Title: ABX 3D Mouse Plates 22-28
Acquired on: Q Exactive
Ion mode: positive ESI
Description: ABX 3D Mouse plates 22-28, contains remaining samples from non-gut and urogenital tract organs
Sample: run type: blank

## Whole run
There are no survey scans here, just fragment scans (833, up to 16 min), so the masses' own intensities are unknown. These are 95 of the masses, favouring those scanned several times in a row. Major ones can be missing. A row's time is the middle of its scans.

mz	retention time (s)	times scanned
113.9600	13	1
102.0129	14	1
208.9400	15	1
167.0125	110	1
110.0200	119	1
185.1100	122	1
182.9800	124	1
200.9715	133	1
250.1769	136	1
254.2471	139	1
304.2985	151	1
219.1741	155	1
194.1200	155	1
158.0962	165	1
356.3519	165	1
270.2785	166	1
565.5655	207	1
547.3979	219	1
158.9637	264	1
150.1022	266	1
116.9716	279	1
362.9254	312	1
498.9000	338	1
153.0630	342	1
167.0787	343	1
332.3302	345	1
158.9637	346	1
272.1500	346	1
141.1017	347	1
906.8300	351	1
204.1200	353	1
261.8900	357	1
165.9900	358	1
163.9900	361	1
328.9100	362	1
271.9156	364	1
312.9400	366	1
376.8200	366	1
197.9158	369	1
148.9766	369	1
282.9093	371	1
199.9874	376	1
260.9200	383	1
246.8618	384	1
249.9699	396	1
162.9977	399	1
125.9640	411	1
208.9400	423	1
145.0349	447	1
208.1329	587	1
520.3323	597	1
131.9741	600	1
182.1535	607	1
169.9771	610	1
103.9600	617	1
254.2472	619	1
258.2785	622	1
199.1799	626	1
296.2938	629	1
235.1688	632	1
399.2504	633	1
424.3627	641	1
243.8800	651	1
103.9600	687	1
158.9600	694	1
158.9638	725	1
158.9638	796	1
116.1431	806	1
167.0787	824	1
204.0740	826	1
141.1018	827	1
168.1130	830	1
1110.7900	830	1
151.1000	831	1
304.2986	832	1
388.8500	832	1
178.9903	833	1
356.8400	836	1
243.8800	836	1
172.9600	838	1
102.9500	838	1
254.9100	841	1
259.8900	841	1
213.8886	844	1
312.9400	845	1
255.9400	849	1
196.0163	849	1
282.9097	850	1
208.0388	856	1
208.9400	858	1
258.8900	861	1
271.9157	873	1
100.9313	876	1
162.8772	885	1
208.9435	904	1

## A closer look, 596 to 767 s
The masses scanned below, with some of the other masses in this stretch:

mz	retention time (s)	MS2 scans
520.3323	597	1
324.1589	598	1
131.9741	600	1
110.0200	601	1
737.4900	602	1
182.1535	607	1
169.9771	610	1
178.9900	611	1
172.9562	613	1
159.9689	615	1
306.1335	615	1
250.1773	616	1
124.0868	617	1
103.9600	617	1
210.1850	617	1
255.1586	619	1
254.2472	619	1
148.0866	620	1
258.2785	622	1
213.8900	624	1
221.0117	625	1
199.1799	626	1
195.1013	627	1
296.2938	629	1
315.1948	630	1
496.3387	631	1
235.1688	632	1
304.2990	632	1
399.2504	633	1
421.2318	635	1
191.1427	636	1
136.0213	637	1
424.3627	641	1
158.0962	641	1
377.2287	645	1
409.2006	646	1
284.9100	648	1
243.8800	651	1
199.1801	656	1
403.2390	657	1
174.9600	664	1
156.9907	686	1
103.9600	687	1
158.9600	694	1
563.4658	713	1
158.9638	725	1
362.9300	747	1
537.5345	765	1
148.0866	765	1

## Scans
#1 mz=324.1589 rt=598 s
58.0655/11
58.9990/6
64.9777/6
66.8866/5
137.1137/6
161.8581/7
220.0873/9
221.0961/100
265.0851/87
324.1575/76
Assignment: Composition C20H22NO3+; not identified further. Estimated probability 1.00.
Peak assignments:
  324.1575 C20H22NO3+ (precursor)
  265.0851 C17H13O3+ (C3H9N lost)
  221.0961 C16H13O+
  58.0655 C3H8N+

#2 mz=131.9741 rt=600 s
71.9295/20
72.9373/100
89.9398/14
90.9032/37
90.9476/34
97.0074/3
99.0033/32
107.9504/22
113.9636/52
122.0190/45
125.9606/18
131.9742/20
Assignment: Likely inorganic or metal-containing ion. Estimated probability 0.80.

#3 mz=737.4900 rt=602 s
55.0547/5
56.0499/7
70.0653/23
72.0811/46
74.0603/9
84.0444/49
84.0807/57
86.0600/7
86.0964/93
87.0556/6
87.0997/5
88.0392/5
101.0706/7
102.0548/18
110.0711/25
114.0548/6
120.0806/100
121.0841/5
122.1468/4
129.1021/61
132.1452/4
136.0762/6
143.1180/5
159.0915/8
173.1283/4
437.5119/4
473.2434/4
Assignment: Formula: undetermined. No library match.

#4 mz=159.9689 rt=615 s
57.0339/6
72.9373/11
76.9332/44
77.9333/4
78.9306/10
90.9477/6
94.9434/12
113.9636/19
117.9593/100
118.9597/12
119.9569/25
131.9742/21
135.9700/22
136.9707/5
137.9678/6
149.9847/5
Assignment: Likely inorganic or metal-containing ion. Estimated probability 0.80.

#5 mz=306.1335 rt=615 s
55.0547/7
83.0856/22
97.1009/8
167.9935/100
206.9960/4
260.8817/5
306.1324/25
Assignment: Tentative composition C17H24NS2+. Estimated probability 0.51.
Peak assignments:
  306.1324 C17H24NS2+ (precursor)
  167.9935 C7H6NS2+
  97.1009 C7H13+
  83.0856 C6H11+
  55.0547 C4H7+

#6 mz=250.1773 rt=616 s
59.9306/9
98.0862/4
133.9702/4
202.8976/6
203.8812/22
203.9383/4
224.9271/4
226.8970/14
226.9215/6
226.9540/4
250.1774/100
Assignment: Composition C13H25NNaO2+; not identified further. Another ion of the same compound would help confirm this.

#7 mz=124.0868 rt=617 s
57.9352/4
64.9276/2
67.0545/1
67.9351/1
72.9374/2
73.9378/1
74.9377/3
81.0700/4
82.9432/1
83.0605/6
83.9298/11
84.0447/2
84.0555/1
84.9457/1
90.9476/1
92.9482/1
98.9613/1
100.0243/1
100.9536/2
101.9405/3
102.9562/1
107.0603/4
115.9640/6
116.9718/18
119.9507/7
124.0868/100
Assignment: Likely inorganic or metal-containing ion. Estimated probability 0.80.

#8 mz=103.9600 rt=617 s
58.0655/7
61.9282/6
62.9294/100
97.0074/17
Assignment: Likely inorganic or metal-containing ion. Estimated probability 0.80.

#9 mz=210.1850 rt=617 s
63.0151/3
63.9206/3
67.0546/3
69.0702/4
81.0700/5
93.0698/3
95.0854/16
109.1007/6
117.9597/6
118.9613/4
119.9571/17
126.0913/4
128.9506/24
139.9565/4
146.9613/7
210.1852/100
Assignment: Composition C13H24NO+; not identified further. This scan alone may not settle the call.

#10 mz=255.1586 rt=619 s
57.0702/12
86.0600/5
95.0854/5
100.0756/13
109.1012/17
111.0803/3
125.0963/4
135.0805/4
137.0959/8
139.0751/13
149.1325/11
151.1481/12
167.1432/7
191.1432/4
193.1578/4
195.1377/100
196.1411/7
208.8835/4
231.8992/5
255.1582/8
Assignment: C14H23O4+; most likely C14H22O4 as [M+H]+. No structure assigned. Estimated probability 0.90.
Peak assignments:
  255.1582 C14H23O4+ (precursor)
  195.1377 C12H19O2+ (C2H4O2 lost)
  193.1578 C13H21O+ (CH2O3 lost)
  191.1432 C13H19O+ (CH2O2 + H2O lost)
  167.1432 C11H19O+ (C3H4O3 lost)
  151.1481 C11H19+
  149.1325 C11H17+
  139.0751 C8H11O2+
  137.0959 C9H13O+
  109.1012 C8H13+
  95.0854 C7H11+
  57.0702 C4H9+

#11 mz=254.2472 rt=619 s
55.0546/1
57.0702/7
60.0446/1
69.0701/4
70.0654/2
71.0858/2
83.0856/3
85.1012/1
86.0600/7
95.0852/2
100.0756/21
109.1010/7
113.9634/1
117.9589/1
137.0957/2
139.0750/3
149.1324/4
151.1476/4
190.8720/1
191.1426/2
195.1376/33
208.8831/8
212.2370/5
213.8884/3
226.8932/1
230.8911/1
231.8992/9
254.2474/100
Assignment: C16H32NO+; most likely C16H31NO as [M+H]+. No structure assigned. Estimated probability 0.72.
Peak assignments:
  254.2474 C16H32NO+ (precursor)
  212.2370 C14H30N+ (C2H2O lost)
  151.1476 C11H19+
  137.0957 C9H13O+
  109.1010 C8H13+
  100.0756 C5H10NO+
  95.0852 C7H11+
  86.0600 C4H8NO+
  83.0856 C6H11+
  71.0858 C5H11+
  70.0654 C4H8N+
  69.0701 C5H9+
  57.0702 C4H9+

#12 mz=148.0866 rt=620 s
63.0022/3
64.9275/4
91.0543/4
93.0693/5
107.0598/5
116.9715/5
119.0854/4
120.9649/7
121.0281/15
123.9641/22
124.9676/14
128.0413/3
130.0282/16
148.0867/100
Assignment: Tentative composition C8H10N3+. This scan alone may not settle the call.

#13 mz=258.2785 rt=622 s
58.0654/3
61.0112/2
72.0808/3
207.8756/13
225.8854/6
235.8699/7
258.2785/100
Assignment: Tentative composition C16H36NO+.

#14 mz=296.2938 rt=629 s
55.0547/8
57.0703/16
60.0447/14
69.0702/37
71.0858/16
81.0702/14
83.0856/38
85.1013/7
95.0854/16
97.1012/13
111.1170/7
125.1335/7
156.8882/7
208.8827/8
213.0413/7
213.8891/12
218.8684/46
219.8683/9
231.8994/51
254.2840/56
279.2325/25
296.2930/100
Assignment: Composition C19H38NO+; not identified further. This scan alone may not settle the call. Estimated probability 0.92.
Peak assignments:
  296.2930 C19H38NO+ (precursor)
  254.2840 C17H36N+ (C2H2O lost)
  111.1170 C8H15+
  97.1012 C7H13+
  95.0854 C7H11+
  85.1013 C6H13+
  83.0856 C6H11+
  81.0702 C6H9+
  71.0858 C5H11+
  69.0702 C5H9+
  60.0447 C2H6NO+
  57.0703 C4H9+
  55.0547 C4H7+

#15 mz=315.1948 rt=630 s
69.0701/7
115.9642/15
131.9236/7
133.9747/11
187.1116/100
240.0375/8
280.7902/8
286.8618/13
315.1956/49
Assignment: Tentative composition C20H27O3+. Estimated probability 0.88.
Chance of each structure for C20H26O3 [M+H]+:
  CC(C)c1ccc2c(c1)C(=O)CC1C(C)(C(=O)O)CCCC21C: 0.20
  CCC1(CC=C2CCCc3cc(OC)ccc32)C(=O)CCC1O: 0.05
  CCc1c(C)ccc2c1C(=O)CC1C(C)(C(=O)O)CCCC21C: 0.04
  not listed: 0.71
Peak assignments:
  315.1956 C20H27O3+ (precursor)
  187.1116 C13H15O+
  69.0701 C5H9+

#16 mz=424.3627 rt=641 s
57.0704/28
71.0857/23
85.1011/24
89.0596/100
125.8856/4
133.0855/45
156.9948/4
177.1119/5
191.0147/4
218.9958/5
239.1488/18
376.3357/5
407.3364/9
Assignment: Laureth-5, CCCCCCCCCCCCOCCOCCOCCOCCOCCO or a close isomer (C22H46O6, [M+NH4]+). Estimated probability 0.92. Class: Organooxygen compounds.
Chance of each structure for C22H46O6 [M+NH4]+:
  Laureth-5, CCCCCCCCCCCCOCCOCCOCCOCCOCCO: 0.45
  CCCCCC(C)CCCCCOCCOCCOCCOCCOCCO: 0.07
  CCCCCCCCC(C)CCOCCOCCOCCOCCOCCO: 0.06
  CCCCCCC(C)CCCCOCCOCCOCCOCCOCCO: 0.03
  not listed: 0.39
Peak assignments:
  407.3364 C22H47O6+ (NH3 lost)
  239.1488 C10H23O6+
  85.1011 C6H13+
  71.0857 C5H11+
  57.0704 C4H9+

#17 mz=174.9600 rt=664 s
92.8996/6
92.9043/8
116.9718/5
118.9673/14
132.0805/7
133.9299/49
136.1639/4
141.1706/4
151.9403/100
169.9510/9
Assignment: Likely inorganic or metal-containing ion. Estimated probability 0.80.

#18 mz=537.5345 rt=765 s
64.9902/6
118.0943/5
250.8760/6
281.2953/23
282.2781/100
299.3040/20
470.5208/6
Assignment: Tentatively N-[2-(hexadecanoylamino)ethyl]hexadecanamide, CCCCCCCCCCCCCCCC(=O)NCCNC(=O)CCCCCCCCCCCCCCC or a related isomer (C34H68N2O2, [M+H]+). Estimated probability 0.51. Class: Fatty Acyls.
Chance of each structure for C34H68N2O2 [M+H]+:
  N-[2-(hexadecanoylamino)ethyl]hexadecanamide, CCCCCCCCCCCCCCCC(=O)NCCNC(=O)CCCCCCCCCCCCCCC: 0.46
  2-hexyl-N-[2-(2-hexyldecanoylamino)ethyl]decanamide, CCCCCCCCC(CCCCCC)C(=O)NCCNC(=O)C(CCCCCC)CCCCCCCC: 0.04
  not listed: 0.50
Peak assignments:
  299.3040 C18H39N2O+
  282.2781 C18H36NO+
  281.2953 C18H37N2+

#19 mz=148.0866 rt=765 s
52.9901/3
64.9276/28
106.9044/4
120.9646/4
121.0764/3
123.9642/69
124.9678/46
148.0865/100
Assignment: Tentative composition C8H10N3+. Much of the strong signal is not assigned to this ion.

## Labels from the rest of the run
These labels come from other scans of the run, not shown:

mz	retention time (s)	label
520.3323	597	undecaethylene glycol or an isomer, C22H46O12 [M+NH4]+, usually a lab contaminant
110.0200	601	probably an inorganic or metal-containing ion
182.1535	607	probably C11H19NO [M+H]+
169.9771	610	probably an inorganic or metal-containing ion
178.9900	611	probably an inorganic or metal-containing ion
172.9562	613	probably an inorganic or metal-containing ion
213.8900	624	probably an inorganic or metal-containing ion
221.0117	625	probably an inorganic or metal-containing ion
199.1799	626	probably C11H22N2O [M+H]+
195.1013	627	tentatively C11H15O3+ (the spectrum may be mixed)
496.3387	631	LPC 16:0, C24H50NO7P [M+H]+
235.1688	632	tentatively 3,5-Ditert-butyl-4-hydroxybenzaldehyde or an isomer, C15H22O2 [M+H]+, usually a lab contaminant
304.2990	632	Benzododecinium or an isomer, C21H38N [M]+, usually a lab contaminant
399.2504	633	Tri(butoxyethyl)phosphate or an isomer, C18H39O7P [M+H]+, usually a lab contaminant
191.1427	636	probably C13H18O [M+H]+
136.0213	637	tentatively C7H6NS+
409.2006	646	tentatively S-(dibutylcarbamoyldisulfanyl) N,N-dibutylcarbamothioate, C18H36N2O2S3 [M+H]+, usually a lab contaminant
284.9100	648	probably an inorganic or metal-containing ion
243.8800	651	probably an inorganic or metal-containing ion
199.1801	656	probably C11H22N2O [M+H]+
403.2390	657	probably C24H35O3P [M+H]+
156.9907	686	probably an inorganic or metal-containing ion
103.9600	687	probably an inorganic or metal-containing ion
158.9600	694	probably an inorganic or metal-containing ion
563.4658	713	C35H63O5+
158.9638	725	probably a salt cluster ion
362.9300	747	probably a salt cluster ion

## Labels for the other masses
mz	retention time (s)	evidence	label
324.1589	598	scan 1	C20H22NO3+
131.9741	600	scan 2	probably an inorganic or metal-containing ion
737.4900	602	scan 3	unknown
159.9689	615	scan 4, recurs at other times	probably an inorganic or metal-containing ion (perhaps background, or a peak's tail)
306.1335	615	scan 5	tentatively C17H24NS2+
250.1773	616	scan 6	probably C13H25NNaO2+
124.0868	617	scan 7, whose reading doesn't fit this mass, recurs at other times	unknown (perhaps background, or a peak's tail)
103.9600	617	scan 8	probably an inorganic or metal-containing ion
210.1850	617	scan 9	probably C13H24NO+
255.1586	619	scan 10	probably C14H22O4 [M+H]+
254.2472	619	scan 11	probably C16H31NO [M+H]+
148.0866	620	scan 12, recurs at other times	tentatively C8H10N3+ (perhaps background, or a peak's tail)
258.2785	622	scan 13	tentatively C16H36NO+
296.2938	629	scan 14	probably C19H38NO+
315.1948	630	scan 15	tentatively C20H27O3+
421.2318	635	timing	probably [M+Na]+ of the molecule that gives 399.2504 (Tri(butoxyethyl)phosphate or an isomer), usually a lab contaminant
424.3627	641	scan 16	Laureth-5 or an isomer, C22H46O6 [M+NH4]+, usually a lab contaminant
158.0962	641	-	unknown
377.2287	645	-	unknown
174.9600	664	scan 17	probably an inorganic or metal-containing ion
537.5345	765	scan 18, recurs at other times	tentatively N-[2-(hexadecanoylamino)ethyl]hexadecanamide or an isomer, C34H68N2O2 [M+H]+, usually a lab contaminant (perhaps background, or a peak's tail)
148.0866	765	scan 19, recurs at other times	tentatively C8H10N3+ (the spectrum may be mixed) (perhaps background, or a peak's tail)

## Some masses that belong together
- At 633 s, 2 masses probably come from one molecule, Tri(butoxyethyl)phosphate or an isomer (C18H39O7P), usually a lab contaminant: 399.2504 [M+H]+ and 421.2318 [M+Na]+.